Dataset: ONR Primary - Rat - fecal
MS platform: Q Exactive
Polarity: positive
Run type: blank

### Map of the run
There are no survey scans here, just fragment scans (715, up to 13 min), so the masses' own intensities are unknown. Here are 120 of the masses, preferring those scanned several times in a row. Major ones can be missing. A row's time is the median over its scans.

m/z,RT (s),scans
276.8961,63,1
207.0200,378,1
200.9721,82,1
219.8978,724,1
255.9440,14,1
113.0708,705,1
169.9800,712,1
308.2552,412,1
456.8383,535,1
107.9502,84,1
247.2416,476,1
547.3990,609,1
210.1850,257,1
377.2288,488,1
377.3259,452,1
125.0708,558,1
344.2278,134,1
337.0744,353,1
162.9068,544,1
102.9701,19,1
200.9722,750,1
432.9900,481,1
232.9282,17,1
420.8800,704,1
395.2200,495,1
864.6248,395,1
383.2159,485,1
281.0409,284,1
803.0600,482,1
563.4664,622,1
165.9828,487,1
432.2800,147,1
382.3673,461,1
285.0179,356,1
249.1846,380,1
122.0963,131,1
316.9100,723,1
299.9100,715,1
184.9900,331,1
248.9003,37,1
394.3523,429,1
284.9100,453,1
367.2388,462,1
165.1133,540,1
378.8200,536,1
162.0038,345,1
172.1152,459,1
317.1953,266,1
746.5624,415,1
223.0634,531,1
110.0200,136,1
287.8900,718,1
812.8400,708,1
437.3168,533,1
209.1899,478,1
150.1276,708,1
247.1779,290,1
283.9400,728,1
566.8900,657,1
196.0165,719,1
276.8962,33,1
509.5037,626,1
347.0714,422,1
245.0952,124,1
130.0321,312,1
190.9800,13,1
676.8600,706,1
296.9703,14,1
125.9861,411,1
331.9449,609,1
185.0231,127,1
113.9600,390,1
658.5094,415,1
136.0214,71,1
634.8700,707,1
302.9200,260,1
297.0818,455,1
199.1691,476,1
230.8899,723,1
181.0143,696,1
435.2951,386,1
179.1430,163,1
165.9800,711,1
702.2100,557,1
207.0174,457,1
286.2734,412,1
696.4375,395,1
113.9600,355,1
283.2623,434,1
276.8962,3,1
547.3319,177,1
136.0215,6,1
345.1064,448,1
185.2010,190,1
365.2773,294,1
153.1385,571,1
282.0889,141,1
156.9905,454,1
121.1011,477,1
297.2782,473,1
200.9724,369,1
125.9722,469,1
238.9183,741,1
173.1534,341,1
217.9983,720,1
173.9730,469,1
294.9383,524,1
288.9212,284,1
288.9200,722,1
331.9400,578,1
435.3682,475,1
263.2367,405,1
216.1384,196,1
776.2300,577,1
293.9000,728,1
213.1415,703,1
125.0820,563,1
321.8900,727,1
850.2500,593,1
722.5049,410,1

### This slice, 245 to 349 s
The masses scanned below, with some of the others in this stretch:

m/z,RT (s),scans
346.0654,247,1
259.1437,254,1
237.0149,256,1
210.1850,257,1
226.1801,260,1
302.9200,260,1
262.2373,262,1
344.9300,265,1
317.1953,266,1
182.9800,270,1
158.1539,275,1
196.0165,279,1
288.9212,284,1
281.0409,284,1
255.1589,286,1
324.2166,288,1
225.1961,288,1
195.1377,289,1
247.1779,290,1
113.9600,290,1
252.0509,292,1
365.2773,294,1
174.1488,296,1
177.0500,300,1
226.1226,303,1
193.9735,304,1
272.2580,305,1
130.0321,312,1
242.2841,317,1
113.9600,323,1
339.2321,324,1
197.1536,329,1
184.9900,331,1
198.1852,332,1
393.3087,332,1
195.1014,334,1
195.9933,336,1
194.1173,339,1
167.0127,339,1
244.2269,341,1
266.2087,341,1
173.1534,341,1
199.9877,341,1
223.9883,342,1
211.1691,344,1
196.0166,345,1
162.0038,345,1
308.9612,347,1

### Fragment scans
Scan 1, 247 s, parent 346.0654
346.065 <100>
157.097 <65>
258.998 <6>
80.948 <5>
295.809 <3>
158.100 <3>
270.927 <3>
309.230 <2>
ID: Ranked ion formulas (unconfirmed): C14H17N3NaO2S2+ 0.09.

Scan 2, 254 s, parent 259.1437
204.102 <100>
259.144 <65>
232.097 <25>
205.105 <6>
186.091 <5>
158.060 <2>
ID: C15H19N2O2+; most likely C15H18N2O2 as [M+H]+. No structure assigned. Estimated probability 0.93.
Peak assignments:
186.091 C12H12NO+ loss of C3H7NO
204.102 C12H14NO2+ loss of C3H5N
259.144 C15H19N2O2+ precursor

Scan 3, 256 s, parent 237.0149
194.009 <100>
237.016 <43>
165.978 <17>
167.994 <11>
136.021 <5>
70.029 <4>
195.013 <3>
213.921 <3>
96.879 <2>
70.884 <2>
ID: Best formula C10H8N2OS2 as [M+H]+; not identified further.
Peak assignments:
70.029 C3H4NO+ loss of C7H5NS2
136.021 C7H6NS+ loss of C3H3NOS
165.978 C7H4NS2+ loss of C3H5NO
167.994 C7H6NS2+ loss of C3H3NO
194.009 C9H8NS2+ loss of HNCO
237.016 C10H9N2OS2+ precursor

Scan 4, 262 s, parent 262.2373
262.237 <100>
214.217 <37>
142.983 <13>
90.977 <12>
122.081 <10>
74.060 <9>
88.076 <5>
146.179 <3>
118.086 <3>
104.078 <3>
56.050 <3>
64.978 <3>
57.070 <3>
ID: Composition C14H32NO3+; not identified further. Estimated probability 0.94. Class: Organonitrogen compounds.
Peak assignments:
56.050 C3H6N+
57.070 C4H9+
74.060 C3H8NO+ loss of C11H24O2
88.076 C4H10NO+ loss of C10H22O2
118.086 C5H12NO2+ loss of C9H20O
122.081 C4H12NO3+ loss of C10H20
214.217 C13H28NO+ loss of CH4O2
262.237 C14H32NO3+ precursor
Chance of each structure for C14H32NO3 [M]+:
15% CCCCCCCCCC[N+](O)(CCO)CCO (in silico)
85% something else

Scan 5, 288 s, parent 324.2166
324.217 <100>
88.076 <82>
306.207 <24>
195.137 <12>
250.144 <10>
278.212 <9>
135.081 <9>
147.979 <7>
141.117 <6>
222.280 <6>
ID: Composition C18H30NO4+; not identified further. Estimated probability 1.00.
Peak assignments:
88.076 C4H10NO+
135.081 C9H11O+ loss of C9H19NO3
195.137 C12H19O2+ loss of C6H11NO2
250.144 C14H20NO3+ loss of C4H10O
278.212 C17H28NO2+ loss of CH2O2
306.207 C18H28NO3+ loss of H2O
324.217 C18H30NO4+ precursor

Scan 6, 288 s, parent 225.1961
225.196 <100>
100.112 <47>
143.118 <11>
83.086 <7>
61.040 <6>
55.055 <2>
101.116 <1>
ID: Dicyclohexylurea, O=C(NC1CCCCC1)NC1CCCCC1; C13H24N2O, [M+H]+. No standard was run. Estimated probability 0.99. Class: Organic carbonic acids and derivatives.
Peak assignments:
83.086 C6H11+ (piece *C1CCCCC1)
100.112 C6H14N+ (piece *NC1CCCCC1)
143.118 C7H15N2O+ (piece *NC(=O)NC1CCCCC1)
225.196 C13H25N2O+ precursor
Chance of each structure for C13H24N2O [M+H]+:
99% Dicyclohexylurea, O=C(NC1CCCCC1)NC1CCCCC1
1% something else

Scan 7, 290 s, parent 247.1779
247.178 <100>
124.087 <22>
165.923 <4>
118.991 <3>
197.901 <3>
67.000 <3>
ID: Elutes with scan 6, and the two masses fit one molecule, C13H24N2O, as [M+H]+ there and [M+Na]+ here. So this ion is probably C13H24N2NaO+.

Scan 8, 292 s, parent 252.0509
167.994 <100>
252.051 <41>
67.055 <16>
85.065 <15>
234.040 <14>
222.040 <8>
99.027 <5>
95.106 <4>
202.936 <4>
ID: C12H14NOS2+; most likely C12H13NOS2 as [M+H]+. No structure assigned. Estimated probability 0.98. Class: Benzothiazoles.
Peak assignments:
67.055 C5H7+ loss of C7H7NOS2
85.065 C5H9O+ loss of C7H5NS2
99.027 C5H7S+ loss of C7H7NOS
167.994 C7H6NS2+ loss of C5H8O
222.040 C11H12NS2+ loss of CH2O
234.040 C12H12NS2+ loss of H2O
252.051 C12H14NOS2+ precursor

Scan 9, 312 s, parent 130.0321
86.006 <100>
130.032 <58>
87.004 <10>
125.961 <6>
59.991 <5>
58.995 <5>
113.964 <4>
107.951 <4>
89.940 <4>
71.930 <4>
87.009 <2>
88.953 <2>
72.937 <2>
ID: Composition C5H8NOS+; not identified further. Estimated probability 0.99.
Peak assignments:
58.995 C2H3S+ loss of C3H5NO
59.991 CH2NS+ loss of C4H6O
86.006 C3H4NS+ loss of C2H4O
130.032 C5H8NOS+ precursor

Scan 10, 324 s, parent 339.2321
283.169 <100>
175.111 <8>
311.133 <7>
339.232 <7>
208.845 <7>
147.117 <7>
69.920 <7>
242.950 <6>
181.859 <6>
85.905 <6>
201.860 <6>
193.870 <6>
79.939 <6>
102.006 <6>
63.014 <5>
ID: Ion formula probably C23H31O2+. Estimated probability 0.60.
Peak assignments:
147.117 C11H15+ loss of C12H16O2
175.111 C12H15O+ loss of C11H16O
283.169 C19H23O2+ loss of C4H8
339.232 C23H31O2+ precursor

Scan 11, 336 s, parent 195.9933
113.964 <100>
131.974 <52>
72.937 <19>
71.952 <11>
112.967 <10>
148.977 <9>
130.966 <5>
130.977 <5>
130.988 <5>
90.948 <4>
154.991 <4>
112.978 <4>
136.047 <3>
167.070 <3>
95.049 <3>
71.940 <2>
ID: Reads as inorganic or metal-containing ion. Estimated probability 0.80.

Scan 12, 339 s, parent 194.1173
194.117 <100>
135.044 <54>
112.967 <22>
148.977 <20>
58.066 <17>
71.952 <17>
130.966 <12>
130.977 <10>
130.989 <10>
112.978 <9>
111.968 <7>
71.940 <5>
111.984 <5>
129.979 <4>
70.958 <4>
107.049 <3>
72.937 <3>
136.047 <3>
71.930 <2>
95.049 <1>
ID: C11H16NO2+; most likely C11H16NO2 as [M]+. No structure assigned.

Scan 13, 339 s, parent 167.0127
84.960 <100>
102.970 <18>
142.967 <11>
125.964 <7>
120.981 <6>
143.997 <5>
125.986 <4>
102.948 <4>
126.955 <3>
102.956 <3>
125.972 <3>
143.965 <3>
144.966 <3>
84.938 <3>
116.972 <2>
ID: Reads as inorganic or metal-containing ion. Estimated probability 0.80.

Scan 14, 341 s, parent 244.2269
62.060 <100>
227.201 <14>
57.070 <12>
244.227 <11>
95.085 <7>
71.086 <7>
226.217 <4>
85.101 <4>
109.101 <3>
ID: Neutral formula C14H29NO2 ([M+H]+); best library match N-lauroylethanolamine, SMILES CCCCCCCCCCCC(=O)NCCO. Chain isomers are possible. Class: Organic nitrogen compounds > Organonitrogen compounds.
Peak assignments:
57.070 C4H9+ loss of C10H21NO2
62.060 C2H8NO+ loss of C12H22O
71.086 C5H11+ loss of C9H19NO2
95.085 C7H11+
109.101 C8H13+
226.217 C14H28NO+ loss of H2O
227.201 C14H27O2+ loss of NH3
244.227 C14H30NO2+ precursor

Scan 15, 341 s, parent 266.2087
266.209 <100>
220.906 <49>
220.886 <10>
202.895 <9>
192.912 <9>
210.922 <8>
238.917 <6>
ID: Appears at about the same time as scan 14, and together they fit one molecule, C14H29NO2, as [M+H]+ there and [M+Na]+ here. So this ion is probably C14H29NNaO2+.

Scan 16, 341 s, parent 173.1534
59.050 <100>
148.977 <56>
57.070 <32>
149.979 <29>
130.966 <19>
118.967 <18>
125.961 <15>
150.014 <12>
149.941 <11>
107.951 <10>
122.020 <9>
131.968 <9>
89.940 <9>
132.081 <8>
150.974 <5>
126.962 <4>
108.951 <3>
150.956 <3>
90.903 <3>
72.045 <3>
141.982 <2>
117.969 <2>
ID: C10H21O2+; most likely C10H20O2 as [M+H]+. No structure assigned. Much of the strong signal is not assigned to this ion.

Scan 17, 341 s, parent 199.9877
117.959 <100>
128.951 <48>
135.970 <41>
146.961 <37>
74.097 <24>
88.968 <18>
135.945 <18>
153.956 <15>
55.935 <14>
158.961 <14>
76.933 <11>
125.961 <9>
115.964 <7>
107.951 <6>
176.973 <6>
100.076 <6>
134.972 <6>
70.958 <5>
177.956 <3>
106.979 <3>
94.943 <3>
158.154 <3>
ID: Reads as inorganic or metal-containing ion. Estimated probability 0.80.

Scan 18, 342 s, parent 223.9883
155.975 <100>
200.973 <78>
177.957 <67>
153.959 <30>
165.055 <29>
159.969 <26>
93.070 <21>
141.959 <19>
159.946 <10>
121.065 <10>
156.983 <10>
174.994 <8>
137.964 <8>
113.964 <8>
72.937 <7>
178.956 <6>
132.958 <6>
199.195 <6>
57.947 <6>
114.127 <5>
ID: Reads as inorganic or metal-containing ion. Estimated probability 0.80.

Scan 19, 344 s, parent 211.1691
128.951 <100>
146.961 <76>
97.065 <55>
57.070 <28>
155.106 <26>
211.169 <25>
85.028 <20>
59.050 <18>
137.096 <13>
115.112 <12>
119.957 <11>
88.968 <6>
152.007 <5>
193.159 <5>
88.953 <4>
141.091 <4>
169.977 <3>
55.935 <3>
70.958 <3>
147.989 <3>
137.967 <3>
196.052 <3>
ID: C13H23O2+; most likely C13H22O2 as [M+H]+. No structure assigned.

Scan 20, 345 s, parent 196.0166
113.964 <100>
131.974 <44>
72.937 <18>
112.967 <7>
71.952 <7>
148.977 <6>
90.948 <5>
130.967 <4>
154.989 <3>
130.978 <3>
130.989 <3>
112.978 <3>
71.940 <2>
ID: Reads as inorganic or metal-containing ion. Estimated probability 0.80.

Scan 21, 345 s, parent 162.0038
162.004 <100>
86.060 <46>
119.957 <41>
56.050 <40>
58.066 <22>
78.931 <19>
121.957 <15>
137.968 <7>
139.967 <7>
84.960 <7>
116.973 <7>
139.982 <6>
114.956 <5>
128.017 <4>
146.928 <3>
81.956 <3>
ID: Mass differences fit C3H6 to 119.957. Ranked ion formulas (unconfirmed): C5H8NOS2+ 0.42.

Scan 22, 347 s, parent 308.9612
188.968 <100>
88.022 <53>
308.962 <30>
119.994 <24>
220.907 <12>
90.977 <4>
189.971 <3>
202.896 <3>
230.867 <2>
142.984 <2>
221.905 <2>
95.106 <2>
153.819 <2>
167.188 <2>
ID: Reads as inorganic or metal-containing ion. Estimated probability 0.80.

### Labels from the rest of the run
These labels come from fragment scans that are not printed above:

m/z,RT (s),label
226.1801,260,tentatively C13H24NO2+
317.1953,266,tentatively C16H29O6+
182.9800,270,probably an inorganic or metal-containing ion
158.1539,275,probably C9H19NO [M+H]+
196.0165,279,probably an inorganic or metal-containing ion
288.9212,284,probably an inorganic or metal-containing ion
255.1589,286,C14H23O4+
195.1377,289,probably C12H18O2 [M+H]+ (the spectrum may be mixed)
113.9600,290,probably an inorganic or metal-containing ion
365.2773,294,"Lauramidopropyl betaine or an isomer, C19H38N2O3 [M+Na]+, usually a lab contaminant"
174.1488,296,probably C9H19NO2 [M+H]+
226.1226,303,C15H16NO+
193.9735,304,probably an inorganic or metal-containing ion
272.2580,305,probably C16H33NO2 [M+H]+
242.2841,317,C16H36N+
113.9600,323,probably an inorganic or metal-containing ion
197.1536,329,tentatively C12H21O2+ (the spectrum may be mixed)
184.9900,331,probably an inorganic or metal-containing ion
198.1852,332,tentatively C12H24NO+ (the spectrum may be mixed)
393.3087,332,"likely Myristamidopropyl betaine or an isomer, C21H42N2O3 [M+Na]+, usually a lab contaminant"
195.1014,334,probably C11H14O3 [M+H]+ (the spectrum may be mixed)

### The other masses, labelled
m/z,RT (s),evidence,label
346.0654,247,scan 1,unknown
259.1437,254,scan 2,probably C15H18N2O2 [M+H]+
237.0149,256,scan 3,probably C10H8N2OS2 [M+H]+
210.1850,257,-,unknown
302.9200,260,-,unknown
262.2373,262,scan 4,C14H32NO3+
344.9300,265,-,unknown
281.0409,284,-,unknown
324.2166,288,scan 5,C18H30NO4+
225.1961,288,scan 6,"Dicyclohexylurea, C13H24N2O [M+H]+, usually a lab contaminant"
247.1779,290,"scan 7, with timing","probably [M+Na]+ of the molecule that gives 225.1961 (Dicyclohexylurea), usually a lab contaminant"
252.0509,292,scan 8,probably C12H13NOS2 [M+H]+
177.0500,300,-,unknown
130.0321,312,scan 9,C5H8NOS+
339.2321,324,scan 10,tentatively C23H31O2+
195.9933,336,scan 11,probably an inorganic or metal-containing ion
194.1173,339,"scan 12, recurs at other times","probably C11H16NO2 [M]+ (perhaps background, or a peak's tail)"
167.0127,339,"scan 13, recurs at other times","probably an inorganic or metal-containing ion (perhaps background, or a peak's tail)"
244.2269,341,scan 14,"putatively N-lauroylethanolamine or an isomer, C14H29NO2 [M+H]+"
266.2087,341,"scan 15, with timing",probably [M+Na]+ of the molecule that gives 244.2269 (putatively N-lauroylethanolamine or an isomer)
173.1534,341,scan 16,probably C10H20O2 [M+H]+ (the spectrum may be mixed)
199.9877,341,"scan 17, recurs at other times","probably an inorganic or metal-containing ion (perhaps background, or a peak's tail)"
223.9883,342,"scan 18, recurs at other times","probably an inorganic or metal-containing ion (perhaps background, or a peak's tail)"
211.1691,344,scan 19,probably C13H22O2 [M+H]+
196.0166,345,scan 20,probably an inorganic or metal-containing ion
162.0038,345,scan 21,unknown
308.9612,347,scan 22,probably an inorganic or metal-containing ion

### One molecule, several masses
- At 288 s, 2 masses probably come from one molecule, Dicyclohexylurea (C13H24N2O), usually a lab contaminant: 225.1961 [M+H]+ and 247.1779 [M+Na]+.
- At 341 s, 2 masses probably come from one molecule, putatively N-lauroylethanolamine or an isomer (C14H29NO2): 244.2269 [M+H]+ and 266.2087 [M+Na]+.